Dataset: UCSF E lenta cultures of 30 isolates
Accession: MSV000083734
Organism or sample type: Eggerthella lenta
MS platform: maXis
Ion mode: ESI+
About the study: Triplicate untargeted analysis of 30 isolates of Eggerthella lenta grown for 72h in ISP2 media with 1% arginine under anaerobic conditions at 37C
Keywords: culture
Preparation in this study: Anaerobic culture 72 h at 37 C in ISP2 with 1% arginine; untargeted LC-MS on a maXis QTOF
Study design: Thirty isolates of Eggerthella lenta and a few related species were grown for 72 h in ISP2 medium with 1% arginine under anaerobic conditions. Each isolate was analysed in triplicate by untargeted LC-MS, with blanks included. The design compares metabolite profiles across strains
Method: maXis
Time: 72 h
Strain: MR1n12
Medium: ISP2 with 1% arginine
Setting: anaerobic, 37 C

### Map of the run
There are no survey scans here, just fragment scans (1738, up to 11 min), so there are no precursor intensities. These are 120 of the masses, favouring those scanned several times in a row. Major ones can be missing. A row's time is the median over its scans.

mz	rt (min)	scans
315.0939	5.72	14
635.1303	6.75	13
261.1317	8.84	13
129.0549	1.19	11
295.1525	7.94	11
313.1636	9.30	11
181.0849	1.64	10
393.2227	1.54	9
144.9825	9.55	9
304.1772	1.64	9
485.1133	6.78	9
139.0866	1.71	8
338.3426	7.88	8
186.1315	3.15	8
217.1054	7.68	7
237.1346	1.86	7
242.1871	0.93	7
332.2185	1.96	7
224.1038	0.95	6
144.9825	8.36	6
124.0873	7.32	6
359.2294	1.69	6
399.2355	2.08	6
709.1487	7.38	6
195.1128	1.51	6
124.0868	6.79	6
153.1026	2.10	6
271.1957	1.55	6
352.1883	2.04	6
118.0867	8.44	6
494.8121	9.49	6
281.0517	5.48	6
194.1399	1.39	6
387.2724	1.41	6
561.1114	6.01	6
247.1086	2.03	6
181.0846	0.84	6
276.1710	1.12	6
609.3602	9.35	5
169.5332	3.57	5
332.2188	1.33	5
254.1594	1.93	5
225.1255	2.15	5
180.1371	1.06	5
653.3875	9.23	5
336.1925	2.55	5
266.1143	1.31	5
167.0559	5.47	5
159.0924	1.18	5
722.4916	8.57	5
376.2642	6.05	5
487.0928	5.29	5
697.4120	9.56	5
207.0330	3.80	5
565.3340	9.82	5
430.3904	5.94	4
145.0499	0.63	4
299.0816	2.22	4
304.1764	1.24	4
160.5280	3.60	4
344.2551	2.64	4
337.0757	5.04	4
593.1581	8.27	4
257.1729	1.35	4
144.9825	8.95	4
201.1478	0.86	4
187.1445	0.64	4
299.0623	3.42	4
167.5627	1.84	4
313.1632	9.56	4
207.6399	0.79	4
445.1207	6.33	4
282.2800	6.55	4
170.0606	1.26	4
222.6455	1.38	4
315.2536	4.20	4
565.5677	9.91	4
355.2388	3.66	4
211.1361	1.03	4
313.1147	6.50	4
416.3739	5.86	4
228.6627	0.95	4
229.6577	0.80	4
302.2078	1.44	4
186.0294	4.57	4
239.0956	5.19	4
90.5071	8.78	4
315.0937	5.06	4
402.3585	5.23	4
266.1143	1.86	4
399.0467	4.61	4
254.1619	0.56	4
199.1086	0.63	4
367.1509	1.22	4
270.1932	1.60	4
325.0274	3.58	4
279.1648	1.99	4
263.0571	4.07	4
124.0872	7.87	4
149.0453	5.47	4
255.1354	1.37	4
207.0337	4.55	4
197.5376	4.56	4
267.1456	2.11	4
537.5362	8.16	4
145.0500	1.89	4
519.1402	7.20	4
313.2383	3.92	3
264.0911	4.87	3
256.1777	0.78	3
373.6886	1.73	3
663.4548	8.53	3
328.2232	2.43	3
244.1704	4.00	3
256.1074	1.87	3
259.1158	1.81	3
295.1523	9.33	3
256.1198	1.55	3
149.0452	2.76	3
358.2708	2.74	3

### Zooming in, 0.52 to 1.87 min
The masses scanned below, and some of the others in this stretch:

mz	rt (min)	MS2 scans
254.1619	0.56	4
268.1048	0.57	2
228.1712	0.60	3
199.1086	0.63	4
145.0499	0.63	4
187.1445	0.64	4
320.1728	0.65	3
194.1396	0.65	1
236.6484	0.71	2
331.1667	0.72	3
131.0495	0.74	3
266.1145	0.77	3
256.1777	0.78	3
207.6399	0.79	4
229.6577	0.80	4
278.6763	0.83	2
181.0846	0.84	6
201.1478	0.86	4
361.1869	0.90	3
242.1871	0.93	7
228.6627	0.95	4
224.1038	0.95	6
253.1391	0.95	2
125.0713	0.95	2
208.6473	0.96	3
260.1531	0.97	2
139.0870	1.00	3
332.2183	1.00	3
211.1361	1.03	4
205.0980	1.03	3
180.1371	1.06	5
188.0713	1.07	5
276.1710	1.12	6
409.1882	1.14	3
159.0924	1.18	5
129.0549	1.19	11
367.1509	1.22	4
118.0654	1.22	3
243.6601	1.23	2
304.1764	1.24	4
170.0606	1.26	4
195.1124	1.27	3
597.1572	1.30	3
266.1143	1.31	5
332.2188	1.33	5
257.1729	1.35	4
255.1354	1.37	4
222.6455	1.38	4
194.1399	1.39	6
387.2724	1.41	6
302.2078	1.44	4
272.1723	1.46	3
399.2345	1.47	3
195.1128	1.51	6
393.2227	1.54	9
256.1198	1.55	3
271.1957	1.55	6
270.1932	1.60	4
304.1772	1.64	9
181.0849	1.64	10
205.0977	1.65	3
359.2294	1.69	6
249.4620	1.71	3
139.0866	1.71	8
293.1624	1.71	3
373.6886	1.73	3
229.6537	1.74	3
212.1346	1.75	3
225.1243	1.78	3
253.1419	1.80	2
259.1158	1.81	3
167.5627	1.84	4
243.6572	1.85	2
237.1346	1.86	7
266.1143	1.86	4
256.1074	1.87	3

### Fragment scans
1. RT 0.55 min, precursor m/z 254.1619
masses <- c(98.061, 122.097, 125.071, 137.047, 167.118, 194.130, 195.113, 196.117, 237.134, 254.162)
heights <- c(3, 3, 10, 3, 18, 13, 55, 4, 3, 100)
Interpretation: Ion formula C11H20N5O2+; adduct and structure open. Confidence 1.00. Class: Carboxylic acids and derivatives.
Assigned peaks:
98.061 C5H8NO+
122.097 C8H12N+
125.071 C6H9N2O+
137.047 C5H5N4O+
167.118 C9H15N2O+ (C2H5N3O lost)
194.130 C10H16N3O+ (CH4N2O lost)
195.113 C10H15N2O2+ (CH5N3 lost)
237.134 C11H17N4O2+ (NH3 lost)
254.162 C11H20N5O2+ precursor

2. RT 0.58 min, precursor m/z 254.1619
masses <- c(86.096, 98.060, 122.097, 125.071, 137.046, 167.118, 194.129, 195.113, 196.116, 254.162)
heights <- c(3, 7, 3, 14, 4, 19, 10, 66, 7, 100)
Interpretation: Ion formula C11H20N5O2+; adduct and structure open. Confidence 1.00. Class: Carboxylic acids and derivatives.
Assigned peaks:
86.096 C5H12N+
98.060 C5H8NO+
122.097 C8H12N+
125.071 C6H9N2O+
137.046 C5H5N4O+
167.118 C9H15N2O+ (C2H5N3O lost)
194.129 C10H16N3O+ (CH4N2O lost)
195.113 C10H15N2O2+ (CH5N3 lost)
254.162 C11H20N5O2+ precursor

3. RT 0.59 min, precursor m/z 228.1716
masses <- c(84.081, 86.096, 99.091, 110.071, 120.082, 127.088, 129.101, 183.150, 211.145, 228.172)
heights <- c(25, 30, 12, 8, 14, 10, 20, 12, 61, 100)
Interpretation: Ion C11H22N3O2+, likely [M+H]+ of C11H21N3O2; structure open. Confidence 0.75.
Assigned peaks:
84.081 C5H10N+
86.096 C5H12N+
99.091 C5H11N2+
110.071 C5H8N3+
120.082 C8H10N+
127.088 C6H11N2O+
183.150 C10H19N2O+ (CH3NO lost)
211.145 C11H19N2O2+ (NH3 lost)
228.172 C11H22N3O2+ precursor
Candidates for C11H21N3O2 [M+H]+, with the chance of each:
CC(C)CC1NC(=O)C(CCCN)NC1=O (in silico), p=0.06
3-(4-aminobutyl)-6-propan-2-ylpiperazine-2,5-dione, CC(C)C1NC(=O)C(CCCCN)NC1=O (in silico), p=0.04
none of these, p=0.90

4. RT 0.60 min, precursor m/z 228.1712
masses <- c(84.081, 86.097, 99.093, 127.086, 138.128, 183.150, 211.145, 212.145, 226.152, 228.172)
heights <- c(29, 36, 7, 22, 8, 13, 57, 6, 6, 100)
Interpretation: Ion C11H22N3O2+, likely [M+H]+ of C11H21N3O2; structure open. Confidence 0.75.
Assigned peaks:
84.081 C5H10N+
86.097 C5H12N+
127.086 C6H11N2O+
138.128 C9H16N+ (C2H6N2O2 lost)
183.150 C10H19N2O+ (CH3NO lost)
211.145 C11H19N2O2+ (NH3 lost)
228.172 C11H22N3O2+ precursor
Candidates for C11H21N3O2 [M+H]+, with the chance of each:
CC(C)CC1NC(=O)C(CCCN)NC1=O (in silico), p=0.06
3-(4-aminobutyl)-6-propan-2-ylpiperazine-2,5-dione, CC(C)C1NC(=O)C(CCCCN)NC1=O (in silico), p=0.04
none of these, p=0.90

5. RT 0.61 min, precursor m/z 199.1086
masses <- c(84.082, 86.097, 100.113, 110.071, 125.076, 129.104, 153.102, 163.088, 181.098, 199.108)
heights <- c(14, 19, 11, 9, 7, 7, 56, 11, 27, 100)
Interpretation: Ion formula C9H15N2O3+; adduct and structure open. Confidence 0.93.
Assigned peaks:
84.082 C5H10N+
86.097 C5H12N+
100.113 C6H14N+ (C3HNO3 lost)
153.102 C8H13N2O+ (CH2O2 lost)
181.098 C9H13N2O2+ (H2O lost)
199.108 C9H15N2O3+ precursor

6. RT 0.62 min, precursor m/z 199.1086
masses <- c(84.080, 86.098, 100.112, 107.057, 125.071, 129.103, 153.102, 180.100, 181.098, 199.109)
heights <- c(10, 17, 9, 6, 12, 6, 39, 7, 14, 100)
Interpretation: Ion formula C9H15N2O3+; adduct and structure open. Confidence 0.95.
Assigned peaks:
84.080 C5H10N+
100.112 C6H14N+ (C3HNO3 lost)
125.071 C6H9N2O+ (C3H6O2 lost)
129.103 C6H13N2O+ (C3H2O2 lost)
153.102 C8H13N2O+ (CH2O2 lost)
181.098 C9H13N2O2+ (H2O lost)
199.109 C9H15N2O3+ precursor

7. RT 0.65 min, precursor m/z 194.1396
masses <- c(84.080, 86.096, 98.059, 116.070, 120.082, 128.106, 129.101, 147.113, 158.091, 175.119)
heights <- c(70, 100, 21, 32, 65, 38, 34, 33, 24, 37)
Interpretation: Candidate ion formulas, none certain: C8H20NO4+, score 0.22. Fragments with one fitting formula: 86.096 C5H12N+. Commonly read as 86.096 (leucine or isoleucine immonium), though other structures fit.

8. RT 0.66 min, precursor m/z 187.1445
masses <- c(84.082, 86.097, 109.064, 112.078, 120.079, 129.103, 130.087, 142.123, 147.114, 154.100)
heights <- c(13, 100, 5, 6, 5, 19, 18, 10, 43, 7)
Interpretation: Ion formula C9H19N2O2+; adduct and structure open. Confidence 0.97.
Assigned peaks:
84.082 C5H10N+
86.097 C5H12N+
129.103 C6H13N2O+ (C3H6O lost)
130.087 C6H12NO2+ (C3H7N lost)
142.123 C8H16NO+ (CH3NO lost)
147.114 C6H15N2O2+ (C3H4 lost)

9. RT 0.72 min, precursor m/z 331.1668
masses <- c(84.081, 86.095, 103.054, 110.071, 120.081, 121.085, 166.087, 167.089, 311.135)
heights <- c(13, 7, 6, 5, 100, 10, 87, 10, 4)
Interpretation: Ion formula C18H23N2O4+; adduct and structure open. Confidence 1.00. Class: Carboxylic acids and derivatives.
Assigned peaks:
84.081 C5H10N+
103.054 C8H7+
120.081 C8H10N+
166.087 C9H12NO2+

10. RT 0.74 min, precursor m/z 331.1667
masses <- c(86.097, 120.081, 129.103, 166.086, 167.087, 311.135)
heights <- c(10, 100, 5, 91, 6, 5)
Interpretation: Ion formula C18H23N2O4+; adduct and structure open. Confidence 1.00. Class: Carboxylic acids and derivatives.
Assigned peaks:
86.097 C5H12N+
120.081 C8H10N+
129.103 C6H13N2O+
166.086 C9H12NO2+

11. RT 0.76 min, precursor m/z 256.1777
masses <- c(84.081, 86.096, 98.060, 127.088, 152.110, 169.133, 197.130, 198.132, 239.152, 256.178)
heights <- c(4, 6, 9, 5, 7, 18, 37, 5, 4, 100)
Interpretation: Ion C11H22N5O2+, likely [M+H]+ of C11H21N5O2; structure open. Confidence 0.94. Class: Carboxylic acids and derivatives.
Assigned peaks:
84.081 C5H10N+
86.096 C5H12N+
98.060 C5H8NO+
127.088 C6H11N2O+
169.133 C9H17N2O+ (C2H5N3O lost)
197.130 C10H17N2O2+ (CH5N3 lost)
239.152 C11H19N4O2+ (NH3 lost)
256.178 C11H22N5O2+ precursor
Candidates for C11H21N5O2 [M+H]+, with the chance of each:
CC(C)C1NC(=O)C(CCCNC(=N)N)NC1=O (in silico), p=0.18
none of these, p=0.82

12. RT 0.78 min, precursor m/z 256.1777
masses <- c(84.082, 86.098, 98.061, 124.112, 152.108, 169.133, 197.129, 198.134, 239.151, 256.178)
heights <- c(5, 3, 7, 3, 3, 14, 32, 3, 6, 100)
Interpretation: Ion C11H22N5O2+, likely [M+H]+ of C11H21N5O2; structure open. Confidence 0.91. Class: Carboxylic acids and derivatives.
Assigned peaks:
84.082 C5H10N+
98.061 C5H8NO+
124.112 C8H14N+
152.108 C9H14NO+
169.133 C9H17N2O+ (C2H5N3O lost)
197.129 C10H17N2O2+ (CH5N3 lost)
239.151 C11H19N4O2+ (NH3 lost)
256.178 C11H22N5O2+ precursor
Candidates for C11H21N5O2 [M+H]+, with the chance of each:
CC(C)C1NC(=O)C(CCCNC(=N)N)NC1=O (in silico), p=0.11
none of these, p=0.89

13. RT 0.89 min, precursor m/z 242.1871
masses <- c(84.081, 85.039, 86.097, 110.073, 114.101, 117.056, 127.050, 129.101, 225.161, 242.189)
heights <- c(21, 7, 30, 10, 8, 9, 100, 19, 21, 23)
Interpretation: Ion formula C12H24N3O2+; adduct and structure open. Confidence 0.97.
Assigned peaks:
84.081 C5H10N+
85.039 C3H5N2O+
86.097 C5H12N+
127.050 C5H7N2O2+
225.161 C12H21N2O2+ (NH3 lost)
242.189 C12H24N3O2+ precursor

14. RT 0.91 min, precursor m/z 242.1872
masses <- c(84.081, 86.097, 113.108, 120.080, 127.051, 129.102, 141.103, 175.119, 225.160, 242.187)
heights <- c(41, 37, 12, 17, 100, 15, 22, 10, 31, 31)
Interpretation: Ion formula C12H24N3O2+; adduct and structure open. Confidence 0.97.
Assigned peaks:
84.081 C5H10N+
86.097 C5H12N+
113.108 C6H13N2+
120.080 C8H10N+
127.051 C5H7N2O2+
129.102 C6H13N2O+
141.103 C7H13N2O+
225.160 C12H21N2O2+ (NH3 lost)
242.187 C12H24N3O2+ precursor

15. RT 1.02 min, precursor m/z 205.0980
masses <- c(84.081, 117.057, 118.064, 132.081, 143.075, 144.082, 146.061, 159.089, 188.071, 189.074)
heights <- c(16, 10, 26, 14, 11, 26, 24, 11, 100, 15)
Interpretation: Ion C11H13N2O2+, likely [M+H]+ of C11H12N2O2; structure open. Confidence 0.88.
Assigned peaks:
84.081 C5H10N+
117.057 C8H7N+•
132.081 C9H10N+ (C2H3NO2 lost)
144.082 C10H10N+ (CH3NO2 lost)
146.061 C9H8NO+ (C2H5NO lost)
188.071 C11H10NO2+ (NH3 lost)
Candidates for C11H12N2O2 [M+H]+, with the chance of each:
Tryptophan, NC(Cc1c[nH]c2ccccc12)C(=O)O, p=0.25
none of these, p=0.75

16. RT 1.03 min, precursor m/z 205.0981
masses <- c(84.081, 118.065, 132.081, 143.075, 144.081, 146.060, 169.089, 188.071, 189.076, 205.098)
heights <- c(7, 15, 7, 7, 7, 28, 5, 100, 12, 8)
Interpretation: Neutral formula C11H12N2O2 ([M+H]+); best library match Tryptophan, SMILES NC(Cc1c[nH]c2ccccc12)C(=O)O. Ambiguous: O=C(O)CNCc1c[nH]c2ccccc12 fits too. (Organoheterocyclic compounds / Indoles and derivatives).
Assigned peaks:
118.065 C8H8N+ (C3H5NO2 lost)
132.081 C9H10N+ (C2H3NO2 lost)
144.081 C10H10N+ (CH3NO2 lost)
146.060 C9H8NO+ (C2H5NO lost)
188.071 C11H10NO2+ (NH3 lost)
205.098 C11H13N2O2+ precursor

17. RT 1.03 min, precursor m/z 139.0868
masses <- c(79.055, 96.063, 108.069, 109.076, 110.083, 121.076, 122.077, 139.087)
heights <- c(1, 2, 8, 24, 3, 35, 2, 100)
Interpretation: Ion C7H11N2O+, likely [M+H]+ of C7H10N2O; structure open. Confidence 0.91.
Assigned peaks:
108.069 C6H8N2+•
109.076 C6H9N2+ (CH2O lost)
121.076 C7H9N2+ (H2O lost)
139.087 C7H11N2O+ precursor
Candidates for C7H10N2O [M+H]+, with the chance of each:
2-(3-methylpyrazin-2-yl)ethanol, Cc1nccnc1CCO, p=0.30
2-(6-methylpyrazin-2-yl)ethanol, Cc1cncc(CCO)n1, p=0.21
2-(5-methylpyrazin-2-yl)ethanol, Cc1cnc(CCO)cn1, p=0.05
3-(2-methyl-1H-imidazol-5-yl)prop-2-en-1-ol, Cc1ncc(C=CCO)[nH]1, p=0.03
none of these, p=0.41

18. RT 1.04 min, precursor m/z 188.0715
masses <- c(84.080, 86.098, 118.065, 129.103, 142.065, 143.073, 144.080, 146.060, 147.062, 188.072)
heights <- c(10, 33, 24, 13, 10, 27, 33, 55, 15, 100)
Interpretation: Appears at about the same time as scan 16, and together they fit one molecule, C11H12N2O2, as [M+H]+ there and [M+H-NH3]+ here. That would make the ion C11H10NO2+.
Assigned peaks:
118.065 C8H8N+ (C3H2O2 lost)
142.065 C10H8N+ (CH2O2 lost)
143.073 C10H9N+•
144.080 C10H10N+ (CO2 lost)
146.060 C9H8NO+ (C2H2O lost)
188.072 C11H10NO2+ precursor

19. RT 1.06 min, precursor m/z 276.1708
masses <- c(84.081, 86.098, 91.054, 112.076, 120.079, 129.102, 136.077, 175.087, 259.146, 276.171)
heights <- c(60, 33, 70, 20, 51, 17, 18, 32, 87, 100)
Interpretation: Ion formula C15H22N3O2+; adduct and structure open. Confidence 1.00. Class: Carboxylic acids and derivatives.
Assigned peaks:
84.081 C5H10N+
91.054 C7H7+
112.076 C6H10NO+
129.102 C6H13N2O+
175.087 C10H11N2O+
259.146 C15H19N2O2+ (NH3 lost)
276.171 C15H22N3O2+ precursor
Candidates for C15H21N3O2 [M+H]+, with the chance of each:
3-(4-aminobutyl)-6-benzylpiperazine-2,5-dione, NCCCCC1NC(=O)C(Cc2ccccc2)NC1=O, p=0.41
none of these, p=0.59

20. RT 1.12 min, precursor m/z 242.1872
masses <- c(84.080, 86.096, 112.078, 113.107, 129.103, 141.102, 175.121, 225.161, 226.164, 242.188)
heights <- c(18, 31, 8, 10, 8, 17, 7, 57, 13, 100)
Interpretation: Ion C12H24N3O2+, likely [M+H]+ of C12H23N3O2; structure open. Confidence 0.72.
Assigned peaks:
84.080 C5H10N+
86.096 C5H12N+
113.107 C6H13N2+
129.103 C6H13N2O+
141.102 C7H13N2O+
225.161 C12H21N2O2+ (NH3 lost)
242.188 C12H24N3O2+ precursor
Candidates for C12H23N3O2 [M+H]+, with the chance of each:
3-(4-aminobutyl)-6-(2-methylpropyl)piperazine-2,5-dione, CC(C)CC1NC(=O)C(CCCCN)NC1=O, p=0.40
3-(4-aminobutyl)-6-[(2S)-butan-2-yl]piperazine-2,5-dione, CCC(C)C1NC(=O)C(CCCCN)NC1=O (in silico), p=0.10
none of these, p=0.50

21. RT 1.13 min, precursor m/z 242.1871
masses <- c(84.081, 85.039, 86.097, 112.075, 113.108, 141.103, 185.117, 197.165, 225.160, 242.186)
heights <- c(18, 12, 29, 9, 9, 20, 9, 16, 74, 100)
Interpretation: Ion C12H24N3O2+, likely [M+H]+ of C12H23N3O2; structure open. Confidence 0.72.
Assigned peaks:
84.081 C5H10N+
85.039 C3H5N2O+
86.097 C5H12N+
113.108 C6H13N2+
141.103 C7H13N2O+
197.165 C11H21N2O+ (CH3NO lost)
225.160 C12H21N2O2+ (NH3 lost)
242.186 C12H24N3O2+ precursor
Candidates for C12H23N3O2 [M+H]+, with the chance of each:
3-(4-aminobutyl)-6-(2-methylpropyl)piperazine-2,5-dione, CC(C)CC1NC(=O)C(CCCCN)NC1=O, p=0.40
3-(4-aminobutyl)-6-[(2S)-butan-2-yl]piperazine-2,5-dione, CCC(C)C1NC(=O)C(CCCCN)NC1=O (in silico), p=0.10
none of these, p=0.50

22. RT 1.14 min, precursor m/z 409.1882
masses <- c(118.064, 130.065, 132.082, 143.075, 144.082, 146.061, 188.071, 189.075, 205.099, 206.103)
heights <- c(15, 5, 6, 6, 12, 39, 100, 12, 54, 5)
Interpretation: Ion formula C22H25N4O4+; adduct and structure open. Confidence 0.99. Class: Indoles and derivatives.
Assigned peaks:
118.064 C8H8N+
130.065 C9H8N+
132.082 C9H10N+
144.082 C10H10N+
146.061 C9H8NO+
188.071 C11H10NO2+
205.099 C11H13N2O2+

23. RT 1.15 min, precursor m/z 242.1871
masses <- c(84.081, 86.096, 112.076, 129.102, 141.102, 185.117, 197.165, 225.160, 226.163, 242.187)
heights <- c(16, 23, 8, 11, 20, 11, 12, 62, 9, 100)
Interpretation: Ion C12H24N3O2+, likely [M+H]+ of C12H23N3O2; structure open. Confidence 0.85.
Assigned peaks:
84.081 C5H10N+
86.096 C5H12N+
112.076 C6H10NO+
129.102 C6H13N2O+
141.102 C7H13N2O+
197.165 C11H21N2O+ (CH3NO lost)
225.160 C12H21N2O2+ (NH3 lost)
242.187 C12H24N3O2+ precursor
Candidates for C12H23N3O2 [M+H]+, with the chance of each:
3-(4-aminobutyl)-6-(2-methylpropyl)piperazine-2,5-dione, CC(C)CC1NC(=O)C(CCCCN)NC1=O, p=0.11
3-(4-aminobutyl)-6-[(2S)-butan-2-yl]piperazine-2,5-dione, CCC(C)C1NC(=O)C(CCCCN)NC1=O (in silico), p=0.03
none of these, p=0.86

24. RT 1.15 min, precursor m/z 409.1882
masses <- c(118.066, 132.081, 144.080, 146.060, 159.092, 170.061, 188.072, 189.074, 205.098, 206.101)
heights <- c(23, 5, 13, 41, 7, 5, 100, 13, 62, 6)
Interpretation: Ion formula C22H25N4O4+; adduct and structure open. Confidence 0.99. Class: Indoles and derivatives.
Assigned peaks:
118.066 C8H8N+
132.081 C9H10N+
144.080 C10H10N+
146.060 C9H8NO+
159.092 C10H11N2+
170.061 C11H8NO+
188.072 C11H10NO2+
205.098 C11H13N2O2+

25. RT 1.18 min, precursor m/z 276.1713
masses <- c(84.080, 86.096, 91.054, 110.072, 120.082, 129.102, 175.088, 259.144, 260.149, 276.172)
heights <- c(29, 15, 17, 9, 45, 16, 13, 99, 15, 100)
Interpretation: Ion formula C15H22N3O2+; adduct and structure open. Confidence 1.00. Class: Carboxylic acids and derivatives.
Assigned peaks:
84.080 C5H10N+
86.096 C5H12N+
91.054 C7H7+
110.072 C5H8N3+
120.082 C8H10N+
129.102 C6H13N2O+
175.088 C10H11N2O+
259.144 C15H19N2O2+ (NH3 lost)
276.172 C15H22N3O2+ precursor
Candidates for C15H21N3O2 [M+H]+, with the chance of each:
3-(4-aminobutyl)-6-benzylpiperazine-2,5-dione, NCCCCC1NC(=O)C(Cc2ccccc2)NC1=O, p=0.41
none of these, p=0.59

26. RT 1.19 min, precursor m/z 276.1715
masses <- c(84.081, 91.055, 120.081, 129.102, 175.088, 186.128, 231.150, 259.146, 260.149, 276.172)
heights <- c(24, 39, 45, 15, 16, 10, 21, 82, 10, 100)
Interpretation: Ion formula C15H22N3O2+; adduct and structure open. Confidence 1.00. Class: Carboxylic acids and derivatives.
Assigned peaks:
84.081 C5H10N+
91.055 C7H7+
120.081 C8H10N+
129.102 C6H13N2O+
175.088 C10H11N2O+
186.128 C13H16N+ (C2H6N2O2 lost)
231.150 C14H19N2O+ (CH3NO lost)
259.146 C15H19N2O2+ (NH3 lost)
276.172 C15H22N3O2+ precursor
Candidates for C15H21N3O2 [M+H]+, with the chance of each:
3-(4-aminobutyl)-6-benzylpiperazine-2,5-dione, NCCCCC1NC(=O)C(Cc2ccccc2)NC1=O, p=0.41
none of these, p=0.59

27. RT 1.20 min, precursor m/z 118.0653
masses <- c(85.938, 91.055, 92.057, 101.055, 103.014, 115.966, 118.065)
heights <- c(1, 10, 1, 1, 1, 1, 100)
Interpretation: Ion formula C8H8N+; adduct and structure open. Confidence 0.99.
Assigned peaks:
91.055 C7H7+ (HCN lost)
118.065 C8H8N+ precursor

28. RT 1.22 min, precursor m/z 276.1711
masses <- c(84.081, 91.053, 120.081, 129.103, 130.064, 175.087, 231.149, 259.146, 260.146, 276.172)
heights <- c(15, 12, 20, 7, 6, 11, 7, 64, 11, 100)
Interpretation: Ion formula C15H22N3O2+; adduct and structure open. Confidence 1.00. Class: Carboxylic acids and derivatives.
Assigned peaks:
84.081 C5H10N+
120.081 C8H10N+
129.103 C6H13N2O+
175.087 C10H11N2O+
231.149 C14H19N2O+ (CH3NO lost)
259.146 C15H19N2O2+ (NH3 lost)
276.172 C15H22N3O2+ precursor
Candidates for C15H21N3O2 [M+H]+, with the chance of each:
3-(4-aminobutyl)-6-benzylpiperazine-2,5-dione, NCCCCC1NC(=O)C(Cc2ccccc2)NC1=O, p=0.41
none of these, p=0.59

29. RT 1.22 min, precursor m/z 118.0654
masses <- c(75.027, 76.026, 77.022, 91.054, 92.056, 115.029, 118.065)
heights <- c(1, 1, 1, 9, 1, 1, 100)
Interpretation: Ion formula C8H8N+; adduct and structure open. Confidence 0.99.
Assigned peaks:
91.054 C7H7+ (HCN lost)
118.065 C8H8N+ precursor

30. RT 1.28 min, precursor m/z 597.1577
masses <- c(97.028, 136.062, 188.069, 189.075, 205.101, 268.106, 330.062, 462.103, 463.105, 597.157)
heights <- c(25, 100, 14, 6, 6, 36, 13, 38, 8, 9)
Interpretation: Ion C20H26N10O10P+, likely [M+H]+ of C20H25N10O10P; structure open. Confidence 0.97. Class: Purine nucleotides.
Assigned peaks:
97.028 C5H5O2+
597.157 C20H26N10O10P+ precursor
Candidates for C20H25N10O10P [M+H]+, with the chance of each:
Nc1ncnc2c1ncn2C1OC(COP(=O)(O)OC2C(CO)OC(n3cnc4c(N)ncnc43)C2O)C(O)C1O, p=0.46
Nc1ncnc2c1ncn2C1OC(COP(=O)(O)OC2C(O)C(CO)OC2n2cnc3c(N)ncnc32)C(O)C1O, p=0.18
Nc1ncnc2c1ncn2C1OC(COP(=O)(O)OCC2OC(n3cnc4c(N)ncnc43)C(O)C2O)C(O)C1O, p=0.03
Nc1ncnc2c1ncn2C1OC(CO)C(OP(=O)(O)OC2C(CO)OC(n3cnc4c(N)ncnc43)C2O)C1O, p=0.03
none of these, p=0.30

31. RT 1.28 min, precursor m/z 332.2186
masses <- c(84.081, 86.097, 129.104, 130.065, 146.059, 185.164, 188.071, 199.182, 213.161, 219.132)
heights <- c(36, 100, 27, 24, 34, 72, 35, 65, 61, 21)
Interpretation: Ion C15H30N3O5+, likely [M+H]+ of C15H29N3O5; structure open. Confidence 0.95.
Assigned peaks:
84.081 C5H10N+
86.097 C5H12N+
130.065 C9H8N+
146.059 C9H8NO+
199.182 C11H23N2O+
213.161 C11H21N2O2+

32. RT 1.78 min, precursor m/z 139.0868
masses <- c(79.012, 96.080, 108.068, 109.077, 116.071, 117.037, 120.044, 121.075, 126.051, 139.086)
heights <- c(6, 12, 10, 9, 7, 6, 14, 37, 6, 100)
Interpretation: Ion formula probably C7H11N2O+.

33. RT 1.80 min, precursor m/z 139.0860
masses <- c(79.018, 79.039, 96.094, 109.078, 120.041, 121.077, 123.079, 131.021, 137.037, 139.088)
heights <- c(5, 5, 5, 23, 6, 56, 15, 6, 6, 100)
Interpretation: Ion C7H11N2O+, likely [M+H]+ of C7H10N2O; structure open. A better scan would help confirm this. Confidence 0.83.
Assigned peaks:
79.018 C5H3O+ (C2H8N2 lost)
121.077 C7H9N2+ (H2O lost)
139.088 C7H11N2O+ precursor

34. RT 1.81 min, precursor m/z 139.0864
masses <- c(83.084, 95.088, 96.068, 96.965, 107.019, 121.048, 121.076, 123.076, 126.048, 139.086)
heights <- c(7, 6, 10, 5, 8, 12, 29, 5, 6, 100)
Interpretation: Ion C7H11N2O+, likely [M+H]+ of C7H10N2O; structure open.

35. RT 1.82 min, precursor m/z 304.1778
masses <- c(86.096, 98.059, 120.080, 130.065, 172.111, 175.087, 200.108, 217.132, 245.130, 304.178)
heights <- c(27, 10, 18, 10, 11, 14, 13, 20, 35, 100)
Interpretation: Ion C15H22N5O2+, likely [M+H]+ of C15H21N5O2; structure open. Confidence 0.74.
Assigned peaks:
86.096 C5H12N+
130.065 C9H8N+
175.087 C10H11N2O+
200.108 C13H14NO+
217.132 C11H15N5+•
245.130 C14H17N2O2+ (CH5N3 lost)
304.178 C15H22N5O2+ precursor
Candidates for C15H21N5O2 [M+H]+, with the chance of each:
N=C(N)NCCCC1NC(=O)C(Cc2ccccc2)NC1=O, p=0.41
none of these, p=0.59

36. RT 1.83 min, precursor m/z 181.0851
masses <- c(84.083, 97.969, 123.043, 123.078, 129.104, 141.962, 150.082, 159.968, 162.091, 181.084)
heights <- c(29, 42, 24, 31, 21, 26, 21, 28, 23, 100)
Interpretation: Unassigned.

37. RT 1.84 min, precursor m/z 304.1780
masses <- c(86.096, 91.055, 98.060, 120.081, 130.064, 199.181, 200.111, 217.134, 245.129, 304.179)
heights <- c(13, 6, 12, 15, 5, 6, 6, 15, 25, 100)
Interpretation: Ion C15H22N5O2+, likely [M+H]+ of C15H21N5O2; structure open. Confidence 0.74.
Assigned peaks:
86.096 C5H12N+
91.055 C7H7+
98.060 C5H8NO+
120.081 C8H10N+
217.134 C13H17N2O+ (C2H5N3O lost)
245.129 C14H17N2O2+ (CH5N3 lost)
304.179 C15H22N5O2+ precursor
Candidates for C15H21N5O2 [M+H]+, with the chance of each:
N=C(N)NCCCC1NC(=O)C(Cc2ccccc2)NC1=O, p=0.41
none of these, p=0.59

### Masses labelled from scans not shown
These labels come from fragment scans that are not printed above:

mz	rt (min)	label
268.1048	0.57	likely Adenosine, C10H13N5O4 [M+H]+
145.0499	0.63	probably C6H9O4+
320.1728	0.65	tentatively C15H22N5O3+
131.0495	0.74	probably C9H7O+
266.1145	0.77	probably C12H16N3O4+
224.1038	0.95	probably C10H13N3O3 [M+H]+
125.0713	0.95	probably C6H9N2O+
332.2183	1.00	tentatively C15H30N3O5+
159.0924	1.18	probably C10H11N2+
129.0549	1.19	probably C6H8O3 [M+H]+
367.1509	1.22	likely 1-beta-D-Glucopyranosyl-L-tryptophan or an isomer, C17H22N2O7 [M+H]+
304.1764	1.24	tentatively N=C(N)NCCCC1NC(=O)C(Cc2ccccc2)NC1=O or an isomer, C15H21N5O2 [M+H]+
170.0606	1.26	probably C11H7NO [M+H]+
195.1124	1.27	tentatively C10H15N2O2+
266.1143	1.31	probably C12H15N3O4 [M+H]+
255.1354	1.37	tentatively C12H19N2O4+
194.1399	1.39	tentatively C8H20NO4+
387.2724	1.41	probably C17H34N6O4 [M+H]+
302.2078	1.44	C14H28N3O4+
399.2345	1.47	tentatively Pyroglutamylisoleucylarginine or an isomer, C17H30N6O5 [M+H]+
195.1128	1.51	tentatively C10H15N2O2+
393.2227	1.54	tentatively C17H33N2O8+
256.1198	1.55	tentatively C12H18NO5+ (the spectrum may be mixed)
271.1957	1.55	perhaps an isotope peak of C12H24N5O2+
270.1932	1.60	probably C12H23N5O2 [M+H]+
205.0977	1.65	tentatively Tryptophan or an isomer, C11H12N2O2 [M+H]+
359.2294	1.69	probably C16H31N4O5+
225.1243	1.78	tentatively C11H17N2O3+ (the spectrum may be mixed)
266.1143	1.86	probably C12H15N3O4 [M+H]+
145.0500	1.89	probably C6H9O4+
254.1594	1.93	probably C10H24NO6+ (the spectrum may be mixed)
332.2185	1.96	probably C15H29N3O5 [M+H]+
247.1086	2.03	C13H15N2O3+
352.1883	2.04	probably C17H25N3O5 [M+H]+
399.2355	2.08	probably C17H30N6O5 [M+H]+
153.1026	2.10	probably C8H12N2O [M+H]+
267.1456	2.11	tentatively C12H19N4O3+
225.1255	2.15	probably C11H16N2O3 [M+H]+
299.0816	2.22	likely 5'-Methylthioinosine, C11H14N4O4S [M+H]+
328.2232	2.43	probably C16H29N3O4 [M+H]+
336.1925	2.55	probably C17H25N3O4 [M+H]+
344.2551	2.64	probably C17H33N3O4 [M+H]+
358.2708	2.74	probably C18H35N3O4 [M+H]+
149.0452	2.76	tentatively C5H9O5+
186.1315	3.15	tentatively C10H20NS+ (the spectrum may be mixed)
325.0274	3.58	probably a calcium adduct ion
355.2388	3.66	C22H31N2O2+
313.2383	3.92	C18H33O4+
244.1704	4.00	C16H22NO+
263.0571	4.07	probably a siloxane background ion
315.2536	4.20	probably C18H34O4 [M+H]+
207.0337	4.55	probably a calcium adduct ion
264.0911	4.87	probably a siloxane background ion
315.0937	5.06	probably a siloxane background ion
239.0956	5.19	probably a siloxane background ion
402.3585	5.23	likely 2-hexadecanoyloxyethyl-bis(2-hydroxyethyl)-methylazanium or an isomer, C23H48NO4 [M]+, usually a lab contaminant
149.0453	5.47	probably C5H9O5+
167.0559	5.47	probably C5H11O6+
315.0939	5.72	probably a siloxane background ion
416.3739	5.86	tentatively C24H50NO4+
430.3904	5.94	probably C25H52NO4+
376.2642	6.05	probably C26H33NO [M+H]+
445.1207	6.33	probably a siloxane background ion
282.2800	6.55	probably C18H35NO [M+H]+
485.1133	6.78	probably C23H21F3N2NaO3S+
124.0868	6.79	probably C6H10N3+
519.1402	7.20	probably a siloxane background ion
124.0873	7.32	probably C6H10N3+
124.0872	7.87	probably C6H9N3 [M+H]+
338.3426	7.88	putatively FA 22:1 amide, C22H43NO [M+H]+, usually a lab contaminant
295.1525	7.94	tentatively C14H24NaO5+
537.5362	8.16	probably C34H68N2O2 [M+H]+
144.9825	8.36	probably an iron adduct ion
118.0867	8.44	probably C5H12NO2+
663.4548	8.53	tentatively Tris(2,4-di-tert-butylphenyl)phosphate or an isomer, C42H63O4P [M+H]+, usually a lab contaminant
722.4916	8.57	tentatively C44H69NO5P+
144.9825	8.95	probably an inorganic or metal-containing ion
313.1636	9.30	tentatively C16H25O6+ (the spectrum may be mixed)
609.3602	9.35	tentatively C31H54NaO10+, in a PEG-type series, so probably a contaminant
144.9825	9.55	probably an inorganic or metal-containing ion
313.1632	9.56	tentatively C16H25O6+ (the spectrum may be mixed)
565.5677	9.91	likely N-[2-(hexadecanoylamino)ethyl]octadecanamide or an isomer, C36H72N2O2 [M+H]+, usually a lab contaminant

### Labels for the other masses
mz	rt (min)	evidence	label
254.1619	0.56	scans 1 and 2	C11H20N5O2+
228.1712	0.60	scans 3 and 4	probably C11H21N3O2 [M+H]+
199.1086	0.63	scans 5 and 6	C9H15N2O3+
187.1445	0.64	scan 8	C9H19N2O2+
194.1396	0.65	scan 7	unlabelled
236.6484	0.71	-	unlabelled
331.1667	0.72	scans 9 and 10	C18H23N2O4+
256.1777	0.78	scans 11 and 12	probably C11H21N5O2 [M+H]+
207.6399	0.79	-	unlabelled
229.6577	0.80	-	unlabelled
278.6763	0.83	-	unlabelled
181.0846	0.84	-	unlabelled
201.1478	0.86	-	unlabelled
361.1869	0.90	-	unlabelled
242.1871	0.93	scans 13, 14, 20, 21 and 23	probably C12H23N3O2 [M+H]+
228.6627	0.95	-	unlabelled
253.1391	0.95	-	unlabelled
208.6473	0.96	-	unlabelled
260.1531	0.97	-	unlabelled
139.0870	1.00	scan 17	probably C7H10N2O [M+H]+
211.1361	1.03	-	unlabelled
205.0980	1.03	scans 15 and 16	putatively Tryptophan or an isomer, C11H12N2O2 [M+H]+
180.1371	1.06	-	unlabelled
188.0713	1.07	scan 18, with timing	probably [M+H-NH3]+ of the molecule that gives 205.0980 (putatively Tryptophan or an isomer)
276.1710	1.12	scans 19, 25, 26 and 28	C15H22N3O2+
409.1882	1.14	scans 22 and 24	C22H25N4O4+
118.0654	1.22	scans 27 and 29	C8H8N+
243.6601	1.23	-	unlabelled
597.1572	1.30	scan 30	probably C20H25N10O10P [M+H]+
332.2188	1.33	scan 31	probably C15H29N3O5 [M+H]+
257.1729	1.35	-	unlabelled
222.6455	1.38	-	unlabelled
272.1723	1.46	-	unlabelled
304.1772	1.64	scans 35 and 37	probably C15H21N5O2 [M+H]+
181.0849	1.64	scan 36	unlabelled
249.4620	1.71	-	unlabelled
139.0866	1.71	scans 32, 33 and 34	probably C7H10N2O [M+H]+
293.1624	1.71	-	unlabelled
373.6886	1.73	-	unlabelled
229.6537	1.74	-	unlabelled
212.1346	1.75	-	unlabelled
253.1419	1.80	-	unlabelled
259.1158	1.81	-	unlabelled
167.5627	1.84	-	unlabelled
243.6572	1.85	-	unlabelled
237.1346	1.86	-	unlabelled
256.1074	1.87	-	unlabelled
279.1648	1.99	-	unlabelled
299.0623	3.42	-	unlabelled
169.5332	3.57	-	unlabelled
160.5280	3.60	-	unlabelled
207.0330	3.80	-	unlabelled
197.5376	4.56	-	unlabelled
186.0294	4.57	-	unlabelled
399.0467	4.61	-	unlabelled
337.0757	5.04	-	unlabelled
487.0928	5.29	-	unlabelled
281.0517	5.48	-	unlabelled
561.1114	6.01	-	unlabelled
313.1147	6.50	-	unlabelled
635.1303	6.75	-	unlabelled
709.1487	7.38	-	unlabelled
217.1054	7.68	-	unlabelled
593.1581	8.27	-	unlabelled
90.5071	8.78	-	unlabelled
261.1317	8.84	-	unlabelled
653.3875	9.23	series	probably an ethoxylated polymer, in a series 44.026 Da apart in neutral mass
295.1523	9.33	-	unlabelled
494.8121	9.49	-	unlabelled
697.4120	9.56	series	probably an ethoxylated polymer, in a series 44.026 Da apart in neutral mass
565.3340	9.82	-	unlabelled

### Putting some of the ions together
- At 1.03 min, 2 masses probably come from one molecule, putatively Tryptophan or an isomer (C11H12N2O2): 205.0980 [M+H]+ and 188.0713 [M+H-NH3]+.